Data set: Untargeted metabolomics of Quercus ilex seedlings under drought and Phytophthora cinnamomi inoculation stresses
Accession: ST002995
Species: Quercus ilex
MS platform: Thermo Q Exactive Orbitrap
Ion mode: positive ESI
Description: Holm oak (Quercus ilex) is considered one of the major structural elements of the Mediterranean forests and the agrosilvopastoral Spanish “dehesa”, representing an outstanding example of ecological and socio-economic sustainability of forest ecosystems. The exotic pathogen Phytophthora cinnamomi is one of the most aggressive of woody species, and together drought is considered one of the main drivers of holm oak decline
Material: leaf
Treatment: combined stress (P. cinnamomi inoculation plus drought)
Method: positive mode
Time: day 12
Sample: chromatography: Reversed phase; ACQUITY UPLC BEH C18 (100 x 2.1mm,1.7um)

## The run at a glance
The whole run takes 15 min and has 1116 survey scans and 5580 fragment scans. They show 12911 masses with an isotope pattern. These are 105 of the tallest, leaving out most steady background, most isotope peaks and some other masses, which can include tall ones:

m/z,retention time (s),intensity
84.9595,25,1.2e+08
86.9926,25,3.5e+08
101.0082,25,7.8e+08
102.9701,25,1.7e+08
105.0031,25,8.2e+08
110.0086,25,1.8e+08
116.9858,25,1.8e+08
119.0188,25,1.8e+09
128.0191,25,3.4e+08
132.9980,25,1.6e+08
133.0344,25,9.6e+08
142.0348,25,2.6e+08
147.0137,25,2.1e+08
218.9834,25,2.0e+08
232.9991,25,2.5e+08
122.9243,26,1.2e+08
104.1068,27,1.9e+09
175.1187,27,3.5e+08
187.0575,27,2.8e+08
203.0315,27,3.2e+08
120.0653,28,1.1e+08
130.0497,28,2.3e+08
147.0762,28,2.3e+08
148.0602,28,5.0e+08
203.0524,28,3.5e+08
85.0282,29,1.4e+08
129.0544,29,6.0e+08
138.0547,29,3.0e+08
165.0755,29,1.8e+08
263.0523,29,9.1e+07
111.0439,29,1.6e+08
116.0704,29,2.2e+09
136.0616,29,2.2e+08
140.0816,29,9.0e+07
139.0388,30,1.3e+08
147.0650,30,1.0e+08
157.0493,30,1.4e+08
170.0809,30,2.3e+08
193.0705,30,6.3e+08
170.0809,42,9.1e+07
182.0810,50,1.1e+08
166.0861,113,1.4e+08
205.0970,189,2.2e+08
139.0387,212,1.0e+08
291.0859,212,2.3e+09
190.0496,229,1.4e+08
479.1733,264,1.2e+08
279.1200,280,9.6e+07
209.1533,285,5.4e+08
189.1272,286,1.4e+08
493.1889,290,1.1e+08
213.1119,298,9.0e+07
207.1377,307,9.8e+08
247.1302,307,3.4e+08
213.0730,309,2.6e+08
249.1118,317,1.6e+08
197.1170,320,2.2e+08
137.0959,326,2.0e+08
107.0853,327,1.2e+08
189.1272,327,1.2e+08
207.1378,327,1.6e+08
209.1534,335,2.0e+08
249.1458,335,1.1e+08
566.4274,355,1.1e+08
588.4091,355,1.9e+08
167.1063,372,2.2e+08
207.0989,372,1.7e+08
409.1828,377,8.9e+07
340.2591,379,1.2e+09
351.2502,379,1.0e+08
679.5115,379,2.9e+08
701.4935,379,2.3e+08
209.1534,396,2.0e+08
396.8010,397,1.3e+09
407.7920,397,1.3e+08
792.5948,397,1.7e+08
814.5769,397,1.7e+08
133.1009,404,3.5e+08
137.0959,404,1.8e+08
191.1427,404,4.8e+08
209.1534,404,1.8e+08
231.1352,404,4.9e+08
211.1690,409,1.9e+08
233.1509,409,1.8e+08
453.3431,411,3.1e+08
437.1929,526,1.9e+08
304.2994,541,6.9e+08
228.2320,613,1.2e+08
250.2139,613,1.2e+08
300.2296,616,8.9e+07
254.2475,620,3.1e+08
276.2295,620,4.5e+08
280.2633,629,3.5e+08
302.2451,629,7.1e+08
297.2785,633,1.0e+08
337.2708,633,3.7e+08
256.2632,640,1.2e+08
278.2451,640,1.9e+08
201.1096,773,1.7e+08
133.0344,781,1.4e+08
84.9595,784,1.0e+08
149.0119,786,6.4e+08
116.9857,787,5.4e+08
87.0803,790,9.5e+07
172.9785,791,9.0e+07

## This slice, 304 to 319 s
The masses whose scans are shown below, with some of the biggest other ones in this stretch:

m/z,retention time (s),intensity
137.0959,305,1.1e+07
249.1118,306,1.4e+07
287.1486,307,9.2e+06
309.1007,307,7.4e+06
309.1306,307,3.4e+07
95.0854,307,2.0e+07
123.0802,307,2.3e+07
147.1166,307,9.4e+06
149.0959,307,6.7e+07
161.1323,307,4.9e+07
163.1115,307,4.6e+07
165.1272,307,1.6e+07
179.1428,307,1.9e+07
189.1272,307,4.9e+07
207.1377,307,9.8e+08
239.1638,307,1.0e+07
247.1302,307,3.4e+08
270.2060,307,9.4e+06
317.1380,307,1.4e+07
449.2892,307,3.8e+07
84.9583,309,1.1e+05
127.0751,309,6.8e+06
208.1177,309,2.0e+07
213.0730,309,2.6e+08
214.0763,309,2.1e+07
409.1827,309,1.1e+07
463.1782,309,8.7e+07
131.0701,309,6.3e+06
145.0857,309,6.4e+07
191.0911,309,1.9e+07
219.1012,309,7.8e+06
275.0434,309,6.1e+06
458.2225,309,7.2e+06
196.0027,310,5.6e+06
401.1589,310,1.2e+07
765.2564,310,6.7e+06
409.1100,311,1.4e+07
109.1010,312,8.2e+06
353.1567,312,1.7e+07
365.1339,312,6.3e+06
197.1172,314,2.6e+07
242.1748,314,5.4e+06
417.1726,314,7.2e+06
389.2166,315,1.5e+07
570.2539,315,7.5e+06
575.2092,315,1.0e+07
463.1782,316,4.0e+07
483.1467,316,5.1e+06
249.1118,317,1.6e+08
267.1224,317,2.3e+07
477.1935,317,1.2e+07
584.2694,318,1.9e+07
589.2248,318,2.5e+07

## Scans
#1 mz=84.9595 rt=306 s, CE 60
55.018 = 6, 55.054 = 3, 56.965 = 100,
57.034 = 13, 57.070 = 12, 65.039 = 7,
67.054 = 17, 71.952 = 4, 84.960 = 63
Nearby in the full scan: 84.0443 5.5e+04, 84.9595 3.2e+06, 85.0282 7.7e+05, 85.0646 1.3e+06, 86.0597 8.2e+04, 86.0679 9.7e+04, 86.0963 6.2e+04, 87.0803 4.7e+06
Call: Likely inorganic or metal-containing ion. Estimated probability 0.80.

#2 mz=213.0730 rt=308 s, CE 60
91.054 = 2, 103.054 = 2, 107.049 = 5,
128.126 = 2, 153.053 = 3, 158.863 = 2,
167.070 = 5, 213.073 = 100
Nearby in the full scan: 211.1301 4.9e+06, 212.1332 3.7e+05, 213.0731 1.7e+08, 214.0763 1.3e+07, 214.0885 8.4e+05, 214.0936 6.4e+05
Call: C8H14NaO5+; most likely C8H14O5 as [M+Na]+. No structure assigned. Another ion of the same compound would help confirm this. Estimated probability 0.92.
Annotated peaks:
91.054 C7H7+
103.054 C8H7+
107.049 C7H7O+
153.053 C6H10NaO3+
213.073 C8H14NaO5+ precursor

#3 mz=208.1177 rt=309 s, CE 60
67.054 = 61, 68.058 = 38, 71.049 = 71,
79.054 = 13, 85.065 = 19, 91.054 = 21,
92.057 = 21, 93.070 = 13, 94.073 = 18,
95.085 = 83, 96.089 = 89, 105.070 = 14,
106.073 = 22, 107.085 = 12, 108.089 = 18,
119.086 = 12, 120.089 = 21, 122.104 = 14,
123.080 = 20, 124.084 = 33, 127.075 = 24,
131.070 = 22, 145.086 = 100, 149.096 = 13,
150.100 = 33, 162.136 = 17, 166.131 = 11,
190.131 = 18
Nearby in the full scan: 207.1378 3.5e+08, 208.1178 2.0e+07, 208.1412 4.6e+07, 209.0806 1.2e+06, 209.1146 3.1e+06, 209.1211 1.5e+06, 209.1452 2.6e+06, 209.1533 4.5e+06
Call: Appears at about the same time as scan 2, and the two masses fit one molecule, C8H14O5, as [M+Na]+ there and [M+NH4]+ here. The ion is then C8H18NO5+.
Annotated peaks:
67.054 C5H7+
71.049 C4H7O+
79.054 C6H7+
85.065 C5H9O+
91.054 C7H7+
93.070 C7H9+
95.085 C7H11+
127.075 C7H11O2+
131.070 C6H11O3+
145.086 C7H13O3+

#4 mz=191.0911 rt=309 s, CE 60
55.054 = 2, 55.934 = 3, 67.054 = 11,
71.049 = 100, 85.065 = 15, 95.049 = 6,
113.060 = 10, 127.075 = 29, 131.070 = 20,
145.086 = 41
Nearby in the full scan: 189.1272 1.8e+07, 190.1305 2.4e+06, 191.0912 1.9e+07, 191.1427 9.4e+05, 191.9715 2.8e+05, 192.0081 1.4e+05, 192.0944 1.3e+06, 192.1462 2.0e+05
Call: Appears at about the same time as scan 2, and together they fit one molecule, C8H14O5, as [M+Na]+ there and [M+H]+ here. The ion is then C8H15O5+.
Annotated peaks:
67.054 C5H7+
71.049 C4H7O+
85.065 C5H9O+
95.049 C6H7O+
113.060 C6H9O2+
127.075 C7H11O2+
131.070 C6H11O3+
145.086 C7H13O3+
Chance of each structure for C8H14O5 [M+H]+:
3-hydroxy-3-methoxycarbonyl-4-methylpentanoic acid, COC(=O)C(O)(CC(=O)O)C(C)C, p=0.21
COC(=O)CC(O)(C(=O)O)C(C)C (in silico), p=0.03
something else, p=0.76

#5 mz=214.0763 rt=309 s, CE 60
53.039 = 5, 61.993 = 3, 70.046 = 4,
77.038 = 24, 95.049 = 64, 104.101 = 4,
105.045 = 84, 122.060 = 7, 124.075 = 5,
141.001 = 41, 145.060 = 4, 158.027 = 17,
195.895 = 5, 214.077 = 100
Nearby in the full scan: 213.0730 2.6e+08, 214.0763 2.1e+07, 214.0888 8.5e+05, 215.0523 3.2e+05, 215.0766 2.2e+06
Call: Low-mass fragments fit 105.045 C6H5N2+, 53.039 C4H5+.

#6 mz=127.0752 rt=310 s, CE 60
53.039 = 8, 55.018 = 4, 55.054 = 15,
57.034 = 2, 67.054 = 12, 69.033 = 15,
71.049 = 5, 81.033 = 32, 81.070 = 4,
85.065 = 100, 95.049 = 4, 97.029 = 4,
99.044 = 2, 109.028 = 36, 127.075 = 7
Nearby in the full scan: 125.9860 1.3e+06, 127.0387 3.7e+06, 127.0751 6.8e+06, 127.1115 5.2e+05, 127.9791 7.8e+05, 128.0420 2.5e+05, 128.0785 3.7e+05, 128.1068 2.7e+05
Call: Ion formula C7H11O2+; adduct and structure open. Estimated probability 1.00.
Annotated peaks:
53.039 C4H5+
55.054 C4H7+
67.054 C5H7+
69.033 C4H5O+
71.049 C4H7O+
81.033 C5H5O+
81.070 C6H9+
85.065 C5H9O+
127.075 C7H11O2+ precursor

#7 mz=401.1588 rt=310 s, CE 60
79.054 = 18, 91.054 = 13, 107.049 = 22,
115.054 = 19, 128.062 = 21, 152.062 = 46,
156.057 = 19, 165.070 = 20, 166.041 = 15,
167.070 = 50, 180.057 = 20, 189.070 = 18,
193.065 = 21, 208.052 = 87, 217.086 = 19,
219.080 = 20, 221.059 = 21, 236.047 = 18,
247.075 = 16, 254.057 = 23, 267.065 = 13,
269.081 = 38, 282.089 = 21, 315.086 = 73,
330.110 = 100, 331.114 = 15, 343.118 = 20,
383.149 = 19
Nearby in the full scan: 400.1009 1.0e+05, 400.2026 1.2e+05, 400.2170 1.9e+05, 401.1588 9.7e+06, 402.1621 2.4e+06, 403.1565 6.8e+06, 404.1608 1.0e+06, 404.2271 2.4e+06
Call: Likely syringaresinol, COc1cc(C2OCC3C(c4cc(OC)c(O)c(OC)c4)OCC23)cc(OC)c1O or a close isomer (C22H26O8, [M+H-H2O]+). Estimated probability 0.72.
Annotated peaks:
79.054 C6H7+
91.054 C7H7+
107.049 C7H7O+
115.054 C9H7+
128.062 C10H8+•
152.062 C12H8+•
156.057 C11H8O+•
165.070 C13H9+
167.070 C9H11O3+
180.057 C13H8O+•
189.070 C15H9+
193.065 C14H9O+
208.052 C14H8O2+•
217.086 C13H13O3+
219.080 C16H11O+
221.059 C15H9O2+
236.047 C15H8O3+•
254.057 C15H10O4+•
267.065 C16H11O4+
269.081 C16H13O4+
282.089 C17H14O4+•
315.086 C17H15O6+
330.110 C18H18O6+•
343.118 C19H19O6+
383.149 C22H23O6+
Chance of each structure:
syringaresinol, COc1cc(C2OCC3C(c4cc(OC)c(O)c(OC)c4)OCC23)cc(OC)c1O as [M+H-H2O]+, p=0.29
COc1cc(-c2oc(-c3cc(OC)c(O)c(OC)c3)c(C)c2C)cc(OC)c1O as [M+H]+, p=0.04
something else, p=0.67

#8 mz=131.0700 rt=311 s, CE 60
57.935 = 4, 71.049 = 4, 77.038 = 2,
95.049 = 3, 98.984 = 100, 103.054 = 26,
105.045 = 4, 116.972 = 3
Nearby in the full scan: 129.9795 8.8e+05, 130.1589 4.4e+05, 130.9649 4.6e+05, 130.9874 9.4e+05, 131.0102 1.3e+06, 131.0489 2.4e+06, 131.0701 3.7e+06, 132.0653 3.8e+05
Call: Ion formula probably C6H11O3+. Much of the strong signal is not assigned to this ion. The spectrum may be mixed.

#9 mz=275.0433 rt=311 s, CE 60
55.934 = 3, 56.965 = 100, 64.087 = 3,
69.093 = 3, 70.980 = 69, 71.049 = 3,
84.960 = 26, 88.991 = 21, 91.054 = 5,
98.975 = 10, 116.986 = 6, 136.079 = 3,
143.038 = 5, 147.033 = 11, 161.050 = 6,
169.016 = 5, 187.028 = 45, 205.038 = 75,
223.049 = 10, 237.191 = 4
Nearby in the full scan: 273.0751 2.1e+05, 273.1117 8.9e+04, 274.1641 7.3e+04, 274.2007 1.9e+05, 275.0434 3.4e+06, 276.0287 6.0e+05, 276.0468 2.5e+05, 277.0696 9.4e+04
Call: Reads as calcium adduct ion (CaC9H15O7+). Estimated probability 0.89.

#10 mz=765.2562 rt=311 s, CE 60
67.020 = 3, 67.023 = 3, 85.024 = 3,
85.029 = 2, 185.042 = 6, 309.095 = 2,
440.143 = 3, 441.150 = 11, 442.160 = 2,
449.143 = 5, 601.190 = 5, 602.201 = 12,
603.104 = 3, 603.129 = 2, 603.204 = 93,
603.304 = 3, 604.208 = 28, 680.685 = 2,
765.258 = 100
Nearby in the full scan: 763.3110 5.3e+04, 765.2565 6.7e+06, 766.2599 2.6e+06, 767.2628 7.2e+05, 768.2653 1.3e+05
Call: Level 2: Eleutheroside E | C34H46O18 | [M+Na]+ | COc1cc(C2OCC3C(c4cc(OC)c(OC5OC(CO)C(O)C(O)C5O)c(OC)c4)OCC23)cc(OC)c1OC1OC(CO)C(O)C(O)C1O No standard was run, so an isomer is possible.
Annotated peaks:
185.042 C6H10NaO5+
449.143 C22H25O10+
601.190 C28H34NaO13+
603.204 C28H36NaO13+
765.258 C34H46NaO18+ precursor

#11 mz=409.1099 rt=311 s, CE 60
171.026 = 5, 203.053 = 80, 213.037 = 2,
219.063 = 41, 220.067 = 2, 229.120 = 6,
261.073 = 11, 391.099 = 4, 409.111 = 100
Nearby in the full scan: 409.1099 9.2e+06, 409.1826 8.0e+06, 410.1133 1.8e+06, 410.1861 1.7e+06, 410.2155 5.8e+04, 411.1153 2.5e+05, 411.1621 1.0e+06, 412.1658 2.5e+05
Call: C17H22NaO10+; most likely C17H22O10 as [M+Na]+. No structure assigned. Estimated probability 0.97.
Annotated peaks:
171.026 C5H8NaO5+
203.053 C6H12NaO6+
219.063 C10H12NaO4+
229.120 C13H18NaO2+
261.073 C12H14NaO5+
391.099 C17H20NaO9+
409.111 C17H22NaO10+ precursor

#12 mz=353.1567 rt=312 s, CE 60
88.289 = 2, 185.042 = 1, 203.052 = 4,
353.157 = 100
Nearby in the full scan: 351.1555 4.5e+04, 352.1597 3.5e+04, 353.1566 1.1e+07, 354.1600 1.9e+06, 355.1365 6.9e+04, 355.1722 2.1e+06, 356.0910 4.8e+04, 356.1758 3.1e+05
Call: Ion formula probably C16H26NaO7+. Estimated probability 0.88.
Annotated peaks:
185.042 C6H10NaO5+
203.052 C6H12NaO6+
353.157 C16H26NaO7+ precursor
Chance of each structure for C16H26O7 [M+Na]+:
6-Hydroxy-2-bornanone glucoside, CC1(C)C2CC(=O)C1(C)C(OC1OC(CO)C(O)C(O)C1O)C2, p=0.07
CC1(OC2OC(CO)C(O)C(O)C2O)C(=O)CC2CC1C2(C)C, p=0.06
Iridodial glucoside, CC1=COC(OC2OC(CO)C(O)C(O)C2O)C2C(C)CCC12, p=0.05
CC1(C)C2CC(OC3OC(CO)C(O)C(O)C3O)C1(C)CC2=O, p=0.04
CC(C)C12CC1C(C)(OC1OC(CO)C(O)C(O)C1O)CC2=O, p=0.04
something else, p=0.74

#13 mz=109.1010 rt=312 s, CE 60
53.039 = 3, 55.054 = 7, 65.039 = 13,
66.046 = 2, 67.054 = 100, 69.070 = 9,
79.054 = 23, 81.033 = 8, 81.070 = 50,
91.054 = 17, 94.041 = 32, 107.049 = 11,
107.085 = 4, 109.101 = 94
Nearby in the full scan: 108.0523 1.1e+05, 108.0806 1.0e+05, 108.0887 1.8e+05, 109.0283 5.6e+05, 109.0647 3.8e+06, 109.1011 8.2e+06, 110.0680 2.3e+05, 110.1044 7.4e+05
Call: Ion formula C8H13+; adduct and structure open. Estimated probability 1.00.
Annotated peaks:
55.054 C4H7+
65.039 C5H5+
67.054 C5H7+
69.070 C5H9+
79.054 C6H7+
81.070 C6H9+
109.101 C8H13+ precursor

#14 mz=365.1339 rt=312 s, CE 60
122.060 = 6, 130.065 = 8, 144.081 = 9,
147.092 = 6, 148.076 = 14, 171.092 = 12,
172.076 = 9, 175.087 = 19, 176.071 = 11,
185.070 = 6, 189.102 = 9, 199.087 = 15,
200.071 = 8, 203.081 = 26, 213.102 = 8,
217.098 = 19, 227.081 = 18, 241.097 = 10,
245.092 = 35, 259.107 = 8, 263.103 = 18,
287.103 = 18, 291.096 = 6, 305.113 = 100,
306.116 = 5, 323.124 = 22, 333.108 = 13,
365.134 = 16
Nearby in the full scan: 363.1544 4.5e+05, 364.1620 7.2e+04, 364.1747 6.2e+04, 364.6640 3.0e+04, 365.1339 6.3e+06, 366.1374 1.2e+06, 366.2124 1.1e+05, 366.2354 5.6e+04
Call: C17H21N2O7+; most likely C17H20N2O7 as [M+H]+. No structure assigned. Estimated probability 0.84.
Annotated peaks:
122.060 C7H8NO+
130.065 C9H8N+
144.081 C10H10N+
147.092 C9H11N2+
148.076 C9H10NO+
171.092 C11H11N2+
172.076 C11H10NO+
175.087 C10H11N2O+
176.071 C10H10NO2+
185.070 C11H9N2O+
189.102 C11H13N2O+
199.087 C12H11N2O+
200.071 C12H10NO2+
203.081 C11H11N2O2+
213.102 C13H13N2O+
217.098 C12H13N2O2+
227.081 C13H11N2O2+
241.097 C14H13N2O2+
245.092 C13H13N2O3+
259.107 C14H15N2O3+
263.103 C13H15N2O4+
287.103 C15H15N2O4+
305.113 C15H17N2O5+
323.124 C15H19N2O6+
333.108 C16H17N2O6+
365.134 C17H21N2O7+ precursor

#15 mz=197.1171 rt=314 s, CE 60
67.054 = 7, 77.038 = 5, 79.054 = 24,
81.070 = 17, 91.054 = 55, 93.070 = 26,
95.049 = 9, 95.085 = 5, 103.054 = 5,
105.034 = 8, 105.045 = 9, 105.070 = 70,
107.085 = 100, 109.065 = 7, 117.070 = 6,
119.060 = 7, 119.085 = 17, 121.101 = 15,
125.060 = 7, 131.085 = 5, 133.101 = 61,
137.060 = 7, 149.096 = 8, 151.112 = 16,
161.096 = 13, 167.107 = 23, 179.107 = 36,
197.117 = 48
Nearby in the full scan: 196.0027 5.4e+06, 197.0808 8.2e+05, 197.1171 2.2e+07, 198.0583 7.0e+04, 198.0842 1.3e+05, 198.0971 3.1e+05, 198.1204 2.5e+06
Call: Ion formula C11H17O3+; adduct and structure open. Estimated probability 1.00.
Annotated peaks:
67.054 C5H7+
77.038 C6H5+
79.054 C6H7+
81.070 C6H9+
91.054 C7H7+
93.070 C7H9+
95.049 C6H7O+
95.085 C7H11+
103.054 C8H7+
105.034 C7H5O+
105.070 C8H9+
107.085 C8H11+
109.065 C7H9O+
117.070 C9H9+
119.085 C9H11+
121.101 C9H13+
125.060 C7H9O2+
131.085 C10H11+
133.101 C10H13+
137.060 C8H9O2+
149.096 C10H13O+
151.112 C10H15O+
161.096 C11H13O+
167.107 C10H15O2+
179.107 C11H15O2+
197.117 C11H17O3+ precursor

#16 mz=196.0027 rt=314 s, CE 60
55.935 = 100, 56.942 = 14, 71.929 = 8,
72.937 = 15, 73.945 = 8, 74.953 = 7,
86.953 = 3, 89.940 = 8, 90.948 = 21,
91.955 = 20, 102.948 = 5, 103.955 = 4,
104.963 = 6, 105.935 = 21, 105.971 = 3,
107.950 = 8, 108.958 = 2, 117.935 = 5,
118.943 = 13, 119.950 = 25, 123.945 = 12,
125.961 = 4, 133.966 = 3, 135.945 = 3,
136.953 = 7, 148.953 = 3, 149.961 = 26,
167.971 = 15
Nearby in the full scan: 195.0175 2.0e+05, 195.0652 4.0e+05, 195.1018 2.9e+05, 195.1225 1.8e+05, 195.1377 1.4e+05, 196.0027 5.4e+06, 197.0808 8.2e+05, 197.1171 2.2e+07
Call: Likely inorganic or metal-containing ion. Estimated probability 0.80.

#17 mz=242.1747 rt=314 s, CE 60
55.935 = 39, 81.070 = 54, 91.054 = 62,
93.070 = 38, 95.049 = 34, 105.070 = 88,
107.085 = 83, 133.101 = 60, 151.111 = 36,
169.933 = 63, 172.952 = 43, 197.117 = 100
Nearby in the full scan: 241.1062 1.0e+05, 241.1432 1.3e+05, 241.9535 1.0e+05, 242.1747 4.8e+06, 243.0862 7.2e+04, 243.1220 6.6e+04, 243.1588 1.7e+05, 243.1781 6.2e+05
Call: C13H24NO3+; most likely C13H20O3 as [M+NH4]+. No structure assigned. Estimated probability 0.86.
Annotated peaks:
81.070 C6H9+
91.054 C7H7+
93.070 C7H9+
95.049 C6H7O+
105.070 C8H9+
107.085 C8H11+
133.101 C10H13+
197.117 C11H17O3+

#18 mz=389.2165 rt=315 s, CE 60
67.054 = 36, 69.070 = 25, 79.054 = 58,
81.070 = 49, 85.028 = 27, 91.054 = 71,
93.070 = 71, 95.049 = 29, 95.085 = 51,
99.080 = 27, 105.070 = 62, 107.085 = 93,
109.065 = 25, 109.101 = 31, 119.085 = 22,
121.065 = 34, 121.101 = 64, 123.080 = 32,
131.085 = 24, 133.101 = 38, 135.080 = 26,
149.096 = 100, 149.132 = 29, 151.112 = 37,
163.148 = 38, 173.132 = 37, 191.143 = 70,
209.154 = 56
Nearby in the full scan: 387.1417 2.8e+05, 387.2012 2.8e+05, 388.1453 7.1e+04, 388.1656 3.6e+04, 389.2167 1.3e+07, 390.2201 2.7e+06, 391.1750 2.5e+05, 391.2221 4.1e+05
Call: C19H33O8+; most likely C19H32O8 as [M+H]+. No structure assigned. Estimated probability 0.94.
Annotated peaks:
67.054 C5H7+
69.070 C5H9+
79.054 C6H7+
81.070 C6H9+
85.028 C4H5O2+
91.054 C7H7+
93.070 C7H9+
95.049 C6H7O+
95.085 C7H11+
99.080 C6H11O+
105.070 C8H9+
107.085 C8H11+
109.065 C7H9O+
109.101 C8H13+
119.085 C9H11+
121.065 C8H9O+
121.101 C9H13+
123.080 C8H11O+
131.085 C10H11+
133.101 C10H13+
135.080 C9H11O+
149.096 C10H13O+
149.132 C11H17+
151.112 C10H15O+
163.148 C12H19+
173.132 C13H17+
191.143 C13H19O+
209.154 C13H21O2+

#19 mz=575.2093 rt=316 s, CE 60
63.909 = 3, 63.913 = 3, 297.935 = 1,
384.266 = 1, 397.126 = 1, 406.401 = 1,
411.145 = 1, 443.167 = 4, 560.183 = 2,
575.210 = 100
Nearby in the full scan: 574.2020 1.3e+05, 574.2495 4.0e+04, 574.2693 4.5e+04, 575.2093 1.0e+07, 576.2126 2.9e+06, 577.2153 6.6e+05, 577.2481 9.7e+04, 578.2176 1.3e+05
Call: Likely Lyoniside, COc1cc(C2c3c(cc(OC)c(O)c3OC)CC(CO)C2COC2OCC(O)C(O)C2O)cc(OC)c1O or a close isomer (C27H36O12, [M+Na]+).

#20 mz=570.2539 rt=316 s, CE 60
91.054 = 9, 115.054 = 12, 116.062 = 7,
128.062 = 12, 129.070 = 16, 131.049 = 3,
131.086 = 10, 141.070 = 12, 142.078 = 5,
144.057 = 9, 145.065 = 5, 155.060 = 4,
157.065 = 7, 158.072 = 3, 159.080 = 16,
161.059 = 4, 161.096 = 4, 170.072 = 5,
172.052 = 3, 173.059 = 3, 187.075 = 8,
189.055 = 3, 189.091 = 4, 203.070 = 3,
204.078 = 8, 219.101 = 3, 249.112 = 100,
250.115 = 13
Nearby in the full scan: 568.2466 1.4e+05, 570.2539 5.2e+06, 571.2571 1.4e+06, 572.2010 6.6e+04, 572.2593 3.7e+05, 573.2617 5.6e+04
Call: Comes out with scan 19, and the two masses fit one molecule, C27H36O12, as [M+Na]+ there and [M+NH4]+ here. The ion is then C27H40NO12+.
Annotated peaks:
91.054 C7H7+
115.054 C9H7+
128.062 C10H8+•
129.070 C10H9+
131.086 C10H11+
141.070 C11H9+
145.065 C10H9O+
157.065 C11H9O+
159.080 C11H11O+
161.059 C10H9O2+
187.075 C12H11O2+
249.112 C14H17O4+
Chance of each structure for C27H36O12 [M+NH4]+:
Lyoniside, COc1cc(C2c3c(cc(OC)c(O)c3OC)CC(CO)C2COC2OCC(O)C(O)C2O)cc(OC)c1O, p=0.23
COc1cc(C2c3c(cc(OC)c(O)c3OC)CC(COC3OCC(O)C(O)C3O)C2CO)cc(OC)c1O (in silico), p=0.06
something else, p=0.71

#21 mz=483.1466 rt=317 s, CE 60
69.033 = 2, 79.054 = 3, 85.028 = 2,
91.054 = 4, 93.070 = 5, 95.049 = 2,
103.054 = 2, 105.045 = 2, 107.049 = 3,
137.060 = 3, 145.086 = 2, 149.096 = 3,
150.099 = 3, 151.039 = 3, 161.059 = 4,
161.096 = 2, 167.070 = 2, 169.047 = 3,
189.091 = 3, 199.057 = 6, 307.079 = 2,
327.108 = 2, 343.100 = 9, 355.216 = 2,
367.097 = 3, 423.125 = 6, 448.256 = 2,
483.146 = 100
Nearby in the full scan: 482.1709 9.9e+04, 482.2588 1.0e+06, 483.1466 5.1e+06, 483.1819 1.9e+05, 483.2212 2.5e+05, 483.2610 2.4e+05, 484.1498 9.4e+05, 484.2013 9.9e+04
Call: C20H28NaO12+; most likely C20H28O12 as [M+Na]+. No structure assigned. This scan alone may not settle the call. Estimated probability 0.92.
Annotated peaks:
69.033 C4H5O+
79.054 C6H7+
85.028 C4H5O2+
91.054 C7H7+
93.070 C7H9+
95.049 C6H7O+
103.054 C8H7+
107.049 C7H7O+
137.060 C8H9O2+
145.086 C7H13O3+
149.096 C10H13O+
151.039 C8H7O3+
161.059 C10H9O2+
161.096 C11H13O+
167.070 C9H11O3+
169.047 C6H10NaO4+
189.091 C12H13O2+
199.057 C7H12NaO5+
307.079 C13H16NaO7+
327.108 C15H19O8+
343.100 C13H20NaO9+
423.125 C18H24NaO10+
483.146 C20H28NaO12+ precursor

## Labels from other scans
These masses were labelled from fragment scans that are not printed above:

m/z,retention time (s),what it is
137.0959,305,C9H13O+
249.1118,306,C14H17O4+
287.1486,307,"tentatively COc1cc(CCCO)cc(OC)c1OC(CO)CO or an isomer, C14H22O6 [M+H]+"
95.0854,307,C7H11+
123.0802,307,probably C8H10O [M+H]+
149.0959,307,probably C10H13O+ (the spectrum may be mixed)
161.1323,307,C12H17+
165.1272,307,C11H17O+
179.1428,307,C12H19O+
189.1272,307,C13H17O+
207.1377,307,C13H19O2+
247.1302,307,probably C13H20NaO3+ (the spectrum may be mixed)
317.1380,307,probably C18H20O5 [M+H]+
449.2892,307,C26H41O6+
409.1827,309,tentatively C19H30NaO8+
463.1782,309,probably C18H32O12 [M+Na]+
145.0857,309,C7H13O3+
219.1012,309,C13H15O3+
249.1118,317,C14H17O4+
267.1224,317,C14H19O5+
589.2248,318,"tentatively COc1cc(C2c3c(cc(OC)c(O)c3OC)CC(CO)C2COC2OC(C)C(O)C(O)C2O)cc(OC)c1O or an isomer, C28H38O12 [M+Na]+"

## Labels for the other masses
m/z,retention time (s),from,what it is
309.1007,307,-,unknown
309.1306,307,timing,probably [M+Na]+ of the molecule that gives 287.1486 (tentatively COc1cc(CCCO)cc(OC)c1OC(CO)CO or an isomer)
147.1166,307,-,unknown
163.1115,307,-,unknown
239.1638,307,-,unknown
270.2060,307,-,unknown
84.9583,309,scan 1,probably an inorganic or metal-containing ion
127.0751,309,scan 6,C7H11O2+
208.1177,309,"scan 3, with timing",probably [M+NH4]+ of the molecule that gives 213.0730 (C8H14O5)
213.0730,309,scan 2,probably C8H14O5 [M+Na]+
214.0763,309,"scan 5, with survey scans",probably an isotope peak of 213.0730
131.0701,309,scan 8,tentatively C6H11O3+ (the spectrum may be mixed)
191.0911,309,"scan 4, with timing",probably [M+H]+ of the molecule that gives 213.0730 (C8H14O5)
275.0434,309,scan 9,probably a calcium adduct ion
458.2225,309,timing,probably [M+NH4]+ of the molecule that gives 463.1782 (C18H32O12)
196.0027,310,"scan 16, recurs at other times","probably an inorganic or metal-containing ion (perhaps background, or a peak's tail)"
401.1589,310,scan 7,"likely syringaresinol or an isomer, C22H26O8 [M+H-H2O]+"
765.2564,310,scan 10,"putatively Eleutheroside E or an isomer, C34H46O18 [M+Na]+"
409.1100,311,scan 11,probably C17H22O10 [M+Na]+
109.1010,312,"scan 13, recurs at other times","C8H13+ (perhaps background, or a peak's tail)"
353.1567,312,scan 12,tentatively C16H26NaO7+
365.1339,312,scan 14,probably C17H20N2O7 [M+H]+
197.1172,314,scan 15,C11H17O3+
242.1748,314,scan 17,probably C13H20O3 [M+NH4]+
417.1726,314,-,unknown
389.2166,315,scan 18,probably C19H32O8 [M+H]+
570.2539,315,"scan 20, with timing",probably [M+NH4]+ of the molecule that gives 575.2092 (likely Lyoniside or an isomer)
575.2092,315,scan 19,"likely Lyoniside or an isomer, C27H36O12 [M+Na]+"
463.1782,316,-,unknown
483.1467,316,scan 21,probably C20H28O12 [M+Na]+
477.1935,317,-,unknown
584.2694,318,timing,probably [M+NH4]+ of the molecule that gives 589.2248 (C28H38O12)

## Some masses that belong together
- At 307 s, 2 masses probably come from one molecule, tentatively COc1cc(CCCO)cc(OC)c1OC(CO)CO or an isomer (C14H22O6): 287.1486 [M+H]+ and 309.1306 [M+Na]+.
- At 309 s, 3 masses probably come from one molecule, C8H14O5: 213.0730 [M+Na]+, 191.0911 [M+H]+ and 208.1177 [M+NH4]+.
- At 309 s, 2 masses probably come from one molecule, C18H32O12: 463.1782 [M+Na]+ and 458.2225 [M+NH4]+.
- At 315 s, 2 masses probably come from one molecule, likely Lyoniside or an isomer (C27H36O12): 575.2092 [M+Na]+ and 570.2539 [M+NH4]+.
- At 318 s, 2 masses probably come from one molecule, tentatively COc1cc(C2c3c(cc(OC)c(O)c3OC)CC(CO)C2COC2OC(C)C(O)C(O)C2O)cc(OC)c1O or an isomer (C28H38O12): 589.2248 [M+Na]+ and 584.2694 [M+NH4]+.